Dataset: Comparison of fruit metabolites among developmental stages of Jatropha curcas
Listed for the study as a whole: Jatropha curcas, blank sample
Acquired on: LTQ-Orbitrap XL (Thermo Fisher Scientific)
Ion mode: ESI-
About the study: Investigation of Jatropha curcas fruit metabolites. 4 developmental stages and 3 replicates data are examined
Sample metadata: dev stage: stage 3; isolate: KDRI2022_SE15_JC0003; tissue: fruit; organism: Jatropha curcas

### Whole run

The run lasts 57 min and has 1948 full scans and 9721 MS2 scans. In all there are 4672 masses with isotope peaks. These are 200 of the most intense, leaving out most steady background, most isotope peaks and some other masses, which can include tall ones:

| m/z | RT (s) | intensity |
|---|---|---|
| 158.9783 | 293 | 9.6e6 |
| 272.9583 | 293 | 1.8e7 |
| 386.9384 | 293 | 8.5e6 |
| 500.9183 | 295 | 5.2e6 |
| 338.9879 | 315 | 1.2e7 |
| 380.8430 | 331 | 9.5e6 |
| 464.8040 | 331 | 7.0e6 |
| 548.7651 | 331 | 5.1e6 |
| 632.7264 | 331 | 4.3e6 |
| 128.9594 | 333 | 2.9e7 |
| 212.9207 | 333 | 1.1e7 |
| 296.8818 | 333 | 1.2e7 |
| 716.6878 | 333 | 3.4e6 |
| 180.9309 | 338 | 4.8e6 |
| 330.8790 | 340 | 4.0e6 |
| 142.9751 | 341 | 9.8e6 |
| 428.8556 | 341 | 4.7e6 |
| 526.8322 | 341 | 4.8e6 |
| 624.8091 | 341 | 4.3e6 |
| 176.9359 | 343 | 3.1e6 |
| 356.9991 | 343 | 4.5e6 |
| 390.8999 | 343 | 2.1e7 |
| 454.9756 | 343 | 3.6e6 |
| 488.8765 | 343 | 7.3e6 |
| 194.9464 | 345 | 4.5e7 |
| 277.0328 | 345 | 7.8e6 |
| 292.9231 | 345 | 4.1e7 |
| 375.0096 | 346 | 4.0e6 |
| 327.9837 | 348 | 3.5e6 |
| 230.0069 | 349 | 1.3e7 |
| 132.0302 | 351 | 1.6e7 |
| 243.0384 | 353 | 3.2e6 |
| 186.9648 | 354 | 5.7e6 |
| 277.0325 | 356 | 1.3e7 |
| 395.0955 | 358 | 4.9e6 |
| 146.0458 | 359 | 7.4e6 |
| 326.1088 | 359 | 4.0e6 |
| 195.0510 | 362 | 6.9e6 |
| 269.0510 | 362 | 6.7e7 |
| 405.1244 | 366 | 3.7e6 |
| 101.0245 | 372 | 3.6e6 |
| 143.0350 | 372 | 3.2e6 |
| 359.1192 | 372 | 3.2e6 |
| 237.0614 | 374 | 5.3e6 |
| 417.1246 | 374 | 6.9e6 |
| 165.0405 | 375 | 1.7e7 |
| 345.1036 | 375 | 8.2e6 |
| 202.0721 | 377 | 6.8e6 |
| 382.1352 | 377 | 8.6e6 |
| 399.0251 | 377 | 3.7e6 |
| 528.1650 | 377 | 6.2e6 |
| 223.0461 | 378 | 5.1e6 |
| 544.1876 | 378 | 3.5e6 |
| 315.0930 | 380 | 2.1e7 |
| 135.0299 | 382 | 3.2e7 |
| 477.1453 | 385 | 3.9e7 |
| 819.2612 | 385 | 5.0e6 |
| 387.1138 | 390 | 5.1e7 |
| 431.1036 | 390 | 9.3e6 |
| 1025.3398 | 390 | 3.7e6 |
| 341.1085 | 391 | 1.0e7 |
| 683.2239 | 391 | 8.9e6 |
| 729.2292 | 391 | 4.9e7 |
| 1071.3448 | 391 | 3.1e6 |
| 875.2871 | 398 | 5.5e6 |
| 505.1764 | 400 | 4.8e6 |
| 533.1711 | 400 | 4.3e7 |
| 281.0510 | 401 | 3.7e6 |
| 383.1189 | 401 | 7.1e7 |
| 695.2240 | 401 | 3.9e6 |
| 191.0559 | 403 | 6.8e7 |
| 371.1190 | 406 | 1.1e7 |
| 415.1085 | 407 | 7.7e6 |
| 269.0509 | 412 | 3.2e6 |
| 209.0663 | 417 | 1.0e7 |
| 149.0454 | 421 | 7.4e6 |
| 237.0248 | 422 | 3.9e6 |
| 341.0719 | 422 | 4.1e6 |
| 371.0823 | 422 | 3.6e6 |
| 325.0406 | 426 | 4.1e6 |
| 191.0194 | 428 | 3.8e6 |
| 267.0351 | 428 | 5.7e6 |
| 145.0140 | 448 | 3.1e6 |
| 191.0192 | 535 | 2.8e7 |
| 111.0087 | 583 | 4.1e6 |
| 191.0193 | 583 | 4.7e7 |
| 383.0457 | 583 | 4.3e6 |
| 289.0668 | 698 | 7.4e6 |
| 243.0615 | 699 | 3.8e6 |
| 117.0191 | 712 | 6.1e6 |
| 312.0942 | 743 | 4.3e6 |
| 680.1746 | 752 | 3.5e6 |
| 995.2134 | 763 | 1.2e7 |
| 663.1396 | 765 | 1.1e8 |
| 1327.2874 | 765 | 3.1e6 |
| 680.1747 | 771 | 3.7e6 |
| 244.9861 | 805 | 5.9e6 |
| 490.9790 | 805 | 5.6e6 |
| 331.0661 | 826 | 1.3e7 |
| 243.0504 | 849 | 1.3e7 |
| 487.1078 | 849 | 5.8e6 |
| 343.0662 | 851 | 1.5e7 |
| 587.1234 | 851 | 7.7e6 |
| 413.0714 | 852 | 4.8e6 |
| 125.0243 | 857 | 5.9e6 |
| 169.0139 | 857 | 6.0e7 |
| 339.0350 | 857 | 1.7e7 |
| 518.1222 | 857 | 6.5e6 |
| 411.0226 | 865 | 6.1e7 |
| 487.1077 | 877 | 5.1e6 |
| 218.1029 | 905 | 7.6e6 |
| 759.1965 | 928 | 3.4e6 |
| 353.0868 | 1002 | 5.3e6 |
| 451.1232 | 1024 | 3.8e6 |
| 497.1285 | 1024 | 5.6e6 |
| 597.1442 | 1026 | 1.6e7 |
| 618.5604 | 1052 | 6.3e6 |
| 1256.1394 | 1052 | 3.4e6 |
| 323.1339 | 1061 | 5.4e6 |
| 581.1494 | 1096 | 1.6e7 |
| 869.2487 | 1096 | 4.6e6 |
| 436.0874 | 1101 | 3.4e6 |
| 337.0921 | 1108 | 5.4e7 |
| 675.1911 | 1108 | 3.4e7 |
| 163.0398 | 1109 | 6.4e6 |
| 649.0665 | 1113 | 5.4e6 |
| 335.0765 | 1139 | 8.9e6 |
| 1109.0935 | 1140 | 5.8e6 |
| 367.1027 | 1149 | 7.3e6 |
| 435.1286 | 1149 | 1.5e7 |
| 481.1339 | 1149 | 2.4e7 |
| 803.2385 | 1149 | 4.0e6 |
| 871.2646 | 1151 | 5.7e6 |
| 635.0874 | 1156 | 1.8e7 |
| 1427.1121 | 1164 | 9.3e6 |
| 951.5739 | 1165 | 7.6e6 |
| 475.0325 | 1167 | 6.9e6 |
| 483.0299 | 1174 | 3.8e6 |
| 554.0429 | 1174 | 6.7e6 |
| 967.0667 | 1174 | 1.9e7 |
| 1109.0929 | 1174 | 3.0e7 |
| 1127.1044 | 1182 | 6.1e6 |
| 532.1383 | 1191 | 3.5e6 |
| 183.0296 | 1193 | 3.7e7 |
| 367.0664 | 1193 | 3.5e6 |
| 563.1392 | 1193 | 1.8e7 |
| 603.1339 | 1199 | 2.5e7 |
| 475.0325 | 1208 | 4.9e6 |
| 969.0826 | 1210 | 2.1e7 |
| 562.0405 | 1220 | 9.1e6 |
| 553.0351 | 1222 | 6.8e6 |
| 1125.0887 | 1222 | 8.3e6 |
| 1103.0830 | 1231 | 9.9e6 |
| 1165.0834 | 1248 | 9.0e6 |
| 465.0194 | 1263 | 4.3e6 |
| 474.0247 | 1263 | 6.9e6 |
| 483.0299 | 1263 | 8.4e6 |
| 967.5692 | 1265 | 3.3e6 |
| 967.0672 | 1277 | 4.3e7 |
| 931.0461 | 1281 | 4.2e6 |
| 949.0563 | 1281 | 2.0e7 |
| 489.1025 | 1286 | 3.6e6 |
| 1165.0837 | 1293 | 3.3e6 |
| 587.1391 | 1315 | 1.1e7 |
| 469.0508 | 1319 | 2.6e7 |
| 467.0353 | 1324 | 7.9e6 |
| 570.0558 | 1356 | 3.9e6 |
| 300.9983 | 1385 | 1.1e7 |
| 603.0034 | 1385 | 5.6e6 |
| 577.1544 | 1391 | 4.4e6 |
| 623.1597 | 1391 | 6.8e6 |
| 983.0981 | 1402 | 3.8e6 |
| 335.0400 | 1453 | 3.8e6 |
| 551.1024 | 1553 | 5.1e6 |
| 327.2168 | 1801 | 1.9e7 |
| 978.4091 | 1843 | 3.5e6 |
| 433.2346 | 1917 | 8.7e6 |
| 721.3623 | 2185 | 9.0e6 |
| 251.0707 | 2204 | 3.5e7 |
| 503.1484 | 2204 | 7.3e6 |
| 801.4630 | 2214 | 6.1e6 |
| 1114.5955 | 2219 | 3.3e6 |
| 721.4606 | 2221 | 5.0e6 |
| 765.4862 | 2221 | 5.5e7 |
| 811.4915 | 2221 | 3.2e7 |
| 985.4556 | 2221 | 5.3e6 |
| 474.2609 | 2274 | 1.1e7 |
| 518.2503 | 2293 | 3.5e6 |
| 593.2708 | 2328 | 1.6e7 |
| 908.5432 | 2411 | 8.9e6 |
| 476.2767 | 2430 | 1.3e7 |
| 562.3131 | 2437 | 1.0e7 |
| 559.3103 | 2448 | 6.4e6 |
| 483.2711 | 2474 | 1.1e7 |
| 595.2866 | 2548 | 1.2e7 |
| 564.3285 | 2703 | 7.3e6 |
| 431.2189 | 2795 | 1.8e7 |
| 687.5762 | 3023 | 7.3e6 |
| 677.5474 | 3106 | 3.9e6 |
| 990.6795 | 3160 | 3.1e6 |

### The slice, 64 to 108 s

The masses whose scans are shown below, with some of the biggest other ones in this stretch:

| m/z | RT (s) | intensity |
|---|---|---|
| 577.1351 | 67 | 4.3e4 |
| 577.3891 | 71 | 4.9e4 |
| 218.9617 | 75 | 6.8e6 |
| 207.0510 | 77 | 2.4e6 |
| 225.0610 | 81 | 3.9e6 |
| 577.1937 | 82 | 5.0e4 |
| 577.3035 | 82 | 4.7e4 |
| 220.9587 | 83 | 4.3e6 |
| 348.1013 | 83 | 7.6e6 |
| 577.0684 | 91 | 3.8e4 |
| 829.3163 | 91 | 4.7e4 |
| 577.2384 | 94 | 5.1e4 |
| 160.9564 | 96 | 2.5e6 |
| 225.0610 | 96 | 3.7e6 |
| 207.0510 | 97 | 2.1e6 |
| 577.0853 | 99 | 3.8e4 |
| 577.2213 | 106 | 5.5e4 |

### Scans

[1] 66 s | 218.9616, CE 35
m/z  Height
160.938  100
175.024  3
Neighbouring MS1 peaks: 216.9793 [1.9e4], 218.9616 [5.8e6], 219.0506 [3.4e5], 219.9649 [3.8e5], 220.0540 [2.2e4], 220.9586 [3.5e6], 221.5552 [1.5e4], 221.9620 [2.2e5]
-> The ion is C8H5Cl2O3-. This scan alone may not settle the call. Much of the strong signal is not assigned to this ion.

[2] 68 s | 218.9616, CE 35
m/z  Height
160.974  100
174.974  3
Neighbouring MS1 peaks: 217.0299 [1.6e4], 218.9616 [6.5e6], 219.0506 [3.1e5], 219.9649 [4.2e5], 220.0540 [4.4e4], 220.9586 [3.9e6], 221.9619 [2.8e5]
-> Tentative composition C8H5Cl2O3-. This scan alone may not settle the call. Much of the strong signal is not assigned to this ion.

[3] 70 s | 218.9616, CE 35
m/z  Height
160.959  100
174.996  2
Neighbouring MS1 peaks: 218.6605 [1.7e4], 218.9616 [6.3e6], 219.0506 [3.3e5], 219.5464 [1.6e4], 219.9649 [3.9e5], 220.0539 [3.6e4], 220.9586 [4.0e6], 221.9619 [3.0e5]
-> The ion is C8H5Cl2O3-. This scan alone may not settle the call. Much of the strong signal is not assigned to this ion.

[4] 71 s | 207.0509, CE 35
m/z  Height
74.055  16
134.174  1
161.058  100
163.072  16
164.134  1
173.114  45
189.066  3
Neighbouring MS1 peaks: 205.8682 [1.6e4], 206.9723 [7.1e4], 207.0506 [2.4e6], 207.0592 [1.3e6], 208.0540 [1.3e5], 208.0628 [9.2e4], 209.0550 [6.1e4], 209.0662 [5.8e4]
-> Tentative composition C7H11O7-. This ion alone may not settle the call. Much of the strong signal is not assigned to this ion.

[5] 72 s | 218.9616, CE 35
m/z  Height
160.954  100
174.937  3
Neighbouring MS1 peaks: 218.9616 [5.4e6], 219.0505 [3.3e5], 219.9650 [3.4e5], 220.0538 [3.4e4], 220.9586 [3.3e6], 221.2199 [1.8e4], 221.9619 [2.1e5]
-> Tentative composition C8H5Cl2O3-. Much of the strong signal is not assigned to this ion.

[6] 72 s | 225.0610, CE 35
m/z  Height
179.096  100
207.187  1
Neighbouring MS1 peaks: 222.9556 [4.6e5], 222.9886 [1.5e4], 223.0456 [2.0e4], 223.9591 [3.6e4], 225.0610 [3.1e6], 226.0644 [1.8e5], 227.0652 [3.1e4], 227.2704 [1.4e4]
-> Tentative composition C7H13O8-. This scan alone may not settle the call. Much of the strong signal is not assigned to this ion.

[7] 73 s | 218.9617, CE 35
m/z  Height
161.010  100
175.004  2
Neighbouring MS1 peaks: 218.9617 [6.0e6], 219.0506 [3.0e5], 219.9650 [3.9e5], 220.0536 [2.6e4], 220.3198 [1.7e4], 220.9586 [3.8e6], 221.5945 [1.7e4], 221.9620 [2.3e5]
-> The ion is C8H5Cl2O3-. This scan alone may not settle the call. Much of the strong signal is not assigned to this ion.

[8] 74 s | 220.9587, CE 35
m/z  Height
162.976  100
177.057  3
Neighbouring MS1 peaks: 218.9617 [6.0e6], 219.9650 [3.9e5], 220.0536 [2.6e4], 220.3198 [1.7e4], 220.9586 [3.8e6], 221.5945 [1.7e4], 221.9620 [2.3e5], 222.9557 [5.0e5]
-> Tentative composition C8H5Cl2O3-. The selected precursor is its M+2 isotope peak.

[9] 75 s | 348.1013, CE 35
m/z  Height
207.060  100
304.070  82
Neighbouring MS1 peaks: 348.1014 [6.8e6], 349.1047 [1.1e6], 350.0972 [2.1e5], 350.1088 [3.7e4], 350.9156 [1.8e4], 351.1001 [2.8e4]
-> Tentatively Ampicillin, CC1(C)SC2C(NC(=O)C(N)c3ccccc3)C(=O)N2C1C(=O)O or a related isomer (C16H19N3O4S, [M-H]-). This scan alone may not settle the call. Estimated probability 0.56.
Peak formulas, by exact mass: 207.060 C10H11N2OS-

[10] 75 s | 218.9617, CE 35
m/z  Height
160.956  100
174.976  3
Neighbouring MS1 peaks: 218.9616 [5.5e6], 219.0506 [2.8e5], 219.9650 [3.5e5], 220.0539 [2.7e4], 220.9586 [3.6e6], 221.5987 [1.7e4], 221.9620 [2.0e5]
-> Tentatively 2,4-Dichlorophenoxyacetic acid, O=C(O)COc1ccc(Cl)cc1Cl (C8H6Cl2O3, [M-H]-). Estimated probability 0.66. Likely class: Benzene and substituted derivatives.
Structure candidates for C8H6Cl2O3 [M-H]-, most likely first: 2,4-Dichlorophenoxyacetic acid, O=C(O)COc1ccc(Cl)cc1Cl: 0.66 | 3,4-dichlorophenoxyacetic acid, O=C(O)COc1ccc(Cl)c(Cl)c1: 0.06 | other: 0.28
Peak formulas, by exact mass: 160.956 C6H3Cl2O- (C2H2O2 lost)

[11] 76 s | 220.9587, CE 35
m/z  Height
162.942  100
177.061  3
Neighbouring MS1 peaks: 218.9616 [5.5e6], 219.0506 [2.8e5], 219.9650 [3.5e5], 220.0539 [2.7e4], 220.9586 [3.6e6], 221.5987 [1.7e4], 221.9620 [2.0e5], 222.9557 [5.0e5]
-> Tentative composition C8H5Cl2O3-. The selected precursor is its M+2 isotope peak.

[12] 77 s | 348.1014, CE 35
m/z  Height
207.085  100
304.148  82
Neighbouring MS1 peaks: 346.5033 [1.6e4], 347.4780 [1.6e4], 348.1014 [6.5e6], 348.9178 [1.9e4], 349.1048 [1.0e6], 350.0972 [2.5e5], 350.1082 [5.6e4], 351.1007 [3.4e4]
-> Tentatively Ampicillin, CC1(C)SC2C(NC(=O)C(N)c3ccccc3)C(=O)N2C1C(=O)O or a related isomer (C16H19N3O4S, [M-H]-). This scan alone may not settle the call. Estimated probability 0.56.
Peak formulas, by exact mass: 207.085 C12H15OS-

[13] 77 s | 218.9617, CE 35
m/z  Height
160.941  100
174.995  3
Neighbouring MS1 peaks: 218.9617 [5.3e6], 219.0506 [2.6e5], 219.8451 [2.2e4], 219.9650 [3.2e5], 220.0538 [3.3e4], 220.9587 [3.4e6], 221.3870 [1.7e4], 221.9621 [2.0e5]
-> The ion is C8H5Cl2O3-. This scan alone may not settle the call. Much of the strong signal is not assigned to this ion.

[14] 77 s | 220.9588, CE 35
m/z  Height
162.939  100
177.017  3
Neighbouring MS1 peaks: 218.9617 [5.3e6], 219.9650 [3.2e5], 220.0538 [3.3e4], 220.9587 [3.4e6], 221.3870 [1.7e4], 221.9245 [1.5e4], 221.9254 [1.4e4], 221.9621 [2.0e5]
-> Tentative composition C8H5Cl2O3-. The selected precursor is its M+2 isotope peak.

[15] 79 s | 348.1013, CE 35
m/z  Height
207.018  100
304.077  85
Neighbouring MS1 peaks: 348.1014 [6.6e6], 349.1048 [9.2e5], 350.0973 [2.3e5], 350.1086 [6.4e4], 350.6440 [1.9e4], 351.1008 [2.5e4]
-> Tentative composition C16H18N3O4S-. This scan alone may not settle the call. Much of the strong signal is not assigned to this ion.

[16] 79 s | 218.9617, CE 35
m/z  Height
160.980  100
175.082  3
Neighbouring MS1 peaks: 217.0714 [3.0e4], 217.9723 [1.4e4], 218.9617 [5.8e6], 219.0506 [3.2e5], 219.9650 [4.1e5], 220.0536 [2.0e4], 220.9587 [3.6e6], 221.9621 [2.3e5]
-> Tentative composition C8H5Cl2O3-. This scan alone may not settle the call. Much of the strong signal is not assigned to this ion.

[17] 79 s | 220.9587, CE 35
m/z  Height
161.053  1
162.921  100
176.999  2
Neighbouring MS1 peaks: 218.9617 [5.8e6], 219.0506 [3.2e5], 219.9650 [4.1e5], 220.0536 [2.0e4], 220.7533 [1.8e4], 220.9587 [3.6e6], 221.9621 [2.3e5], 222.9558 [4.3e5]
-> Tentative composition C8H5Cl2O3-. The selected precursor is its M+2 isotope peak.

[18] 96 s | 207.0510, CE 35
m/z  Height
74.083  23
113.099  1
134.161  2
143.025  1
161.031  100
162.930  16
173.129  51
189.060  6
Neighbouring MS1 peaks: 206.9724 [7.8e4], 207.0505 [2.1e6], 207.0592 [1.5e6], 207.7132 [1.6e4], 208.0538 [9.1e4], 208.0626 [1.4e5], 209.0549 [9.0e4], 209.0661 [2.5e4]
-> Tentative composition C7H11O7-. This ion alone may not settle the call. Much of the strong signal is not assigned to this ion.

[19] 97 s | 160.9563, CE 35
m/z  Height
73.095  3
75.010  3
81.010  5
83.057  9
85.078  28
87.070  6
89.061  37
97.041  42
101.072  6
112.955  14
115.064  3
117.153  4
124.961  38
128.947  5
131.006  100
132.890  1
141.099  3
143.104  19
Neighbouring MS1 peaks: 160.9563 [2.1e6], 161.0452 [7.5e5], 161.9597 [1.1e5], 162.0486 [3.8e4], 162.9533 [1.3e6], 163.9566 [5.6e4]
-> The ion is C6H3Cl2O-. Possibly formed in the source. Much of the strong signal is not assigned to this ion.

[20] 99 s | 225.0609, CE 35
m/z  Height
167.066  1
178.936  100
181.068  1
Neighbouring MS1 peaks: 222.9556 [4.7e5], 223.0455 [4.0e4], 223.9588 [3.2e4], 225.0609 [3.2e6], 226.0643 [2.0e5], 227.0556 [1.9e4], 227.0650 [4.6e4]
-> Tentative composition C7H13O8-. This scan alone may not settle the call. Much of the strong signal is not assigned to this ion.

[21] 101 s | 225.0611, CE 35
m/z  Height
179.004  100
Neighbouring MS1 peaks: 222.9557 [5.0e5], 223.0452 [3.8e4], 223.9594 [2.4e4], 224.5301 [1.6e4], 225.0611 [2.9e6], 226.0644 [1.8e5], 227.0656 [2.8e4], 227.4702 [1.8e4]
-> Tentative composition C7H13O8-. This scan alone may not settle the call. Much of the strong signal is not assigned to this ion.

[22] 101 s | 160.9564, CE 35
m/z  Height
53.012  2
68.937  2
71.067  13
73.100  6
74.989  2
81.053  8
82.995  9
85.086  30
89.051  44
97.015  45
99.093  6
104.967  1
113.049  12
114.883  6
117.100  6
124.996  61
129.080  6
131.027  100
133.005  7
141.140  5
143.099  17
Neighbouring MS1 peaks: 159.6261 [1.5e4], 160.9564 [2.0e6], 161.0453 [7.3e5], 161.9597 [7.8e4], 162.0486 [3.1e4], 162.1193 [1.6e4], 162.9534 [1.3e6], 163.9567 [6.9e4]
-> Tentative composition C6H3Cl2O-. Possibly formed in the source. Much of the strong signal is not assigned to this ion.

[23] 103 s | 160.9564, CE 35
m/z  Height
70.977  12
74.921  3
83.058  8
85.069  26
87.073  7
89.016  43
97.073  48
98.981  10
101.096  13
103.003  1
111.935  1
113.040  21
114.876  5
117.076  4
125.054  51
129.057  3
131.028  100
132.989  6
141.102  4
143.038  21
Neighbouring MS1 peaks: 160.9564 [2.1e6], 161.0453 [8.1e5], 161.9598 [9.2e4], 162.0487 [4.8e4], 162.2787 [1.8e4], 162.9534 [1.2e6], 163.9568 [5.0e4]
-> Tentative composition C6H3Cl2O-. Possibly formed in the source. Much of the strong signal is not assigned to this ion.

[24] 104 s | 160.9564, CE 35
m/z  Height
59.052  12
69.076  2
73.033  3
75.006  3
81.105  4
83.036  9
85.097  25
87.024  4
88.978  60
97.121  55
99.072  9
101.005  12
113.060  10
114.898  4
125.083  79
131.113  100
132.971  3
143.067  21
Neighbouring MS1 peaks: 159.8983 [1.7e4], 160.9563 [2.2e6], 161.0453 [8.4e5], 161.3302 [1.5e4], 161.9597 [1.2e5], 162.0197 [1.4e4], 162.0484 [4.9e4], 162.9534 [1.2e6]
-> Tentative composition C6H3Cl2O-. Possibly formed in the source. Much of the strong signal is not assigned to this ion.

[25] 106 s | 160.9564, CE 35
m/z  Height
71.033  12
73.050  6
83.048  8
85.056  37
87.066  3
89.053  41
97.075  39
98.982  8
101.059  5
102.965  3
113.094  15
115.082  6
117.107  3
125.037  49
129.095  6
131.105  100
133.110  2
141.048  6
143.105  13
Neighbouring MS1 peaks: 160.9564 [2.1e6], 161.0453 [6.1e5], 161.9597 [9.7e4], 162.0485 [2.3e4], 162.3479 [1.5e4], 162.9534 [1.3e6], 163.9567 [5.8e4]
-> Tentative composition C6H3Cl2O-. Possibly formed in the source. Much of the strong signal is not assigned to this ion.

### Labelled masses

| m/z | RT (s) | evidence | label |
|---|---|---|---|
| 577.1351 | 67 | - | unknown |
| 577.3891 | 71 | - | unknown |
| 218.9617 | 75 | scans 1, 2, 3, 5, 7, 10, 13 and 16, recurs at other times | tentatively 2,4-Dichlorophenoxyacetic acid, C8H6Cl2O3 [M-H]- (perhaps background, or a peak's tail) |
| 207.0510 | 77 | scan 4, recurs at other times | tentatively C7H11O7- (the spectrum may be mixed) (perhaps background, or a peak's tail) |
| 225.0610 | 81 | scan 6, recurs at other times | tentatively C7H13O8- (the spectrum may be mixed) (perhaps background, or a peak's tail) |
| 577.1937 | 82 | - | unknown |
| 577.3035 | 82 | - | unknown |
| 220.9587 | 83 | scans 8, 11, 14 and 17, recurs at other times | perhaps an isotope peak of C8H5Cl2O3- (perhaps background, or a peak's tail) |
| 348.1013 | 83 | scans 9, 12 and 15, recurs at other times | tentatively Ampicillin or an isomer, C16H19N3O4S [M-H]- (perhaps background, or a peak's tail) |
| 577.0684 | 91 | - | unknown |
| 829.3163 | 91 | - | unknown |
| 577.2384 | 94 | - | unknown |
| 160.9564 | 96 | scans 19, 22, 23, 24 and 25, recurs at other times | probably C6H3Cl2O- (the spectrum may be mixed) (perhaps background, or a peak's tail) |
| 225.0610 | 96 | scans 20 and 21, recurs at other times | tentatively C7H13O8- (the spectrum may be mixed) (perhaps background, or a peak's tail) |
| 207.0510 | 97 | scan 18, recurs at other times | tentatively C7H11O7- (the spectrum may be mixed) (perhaps background, or a peak's tail) |
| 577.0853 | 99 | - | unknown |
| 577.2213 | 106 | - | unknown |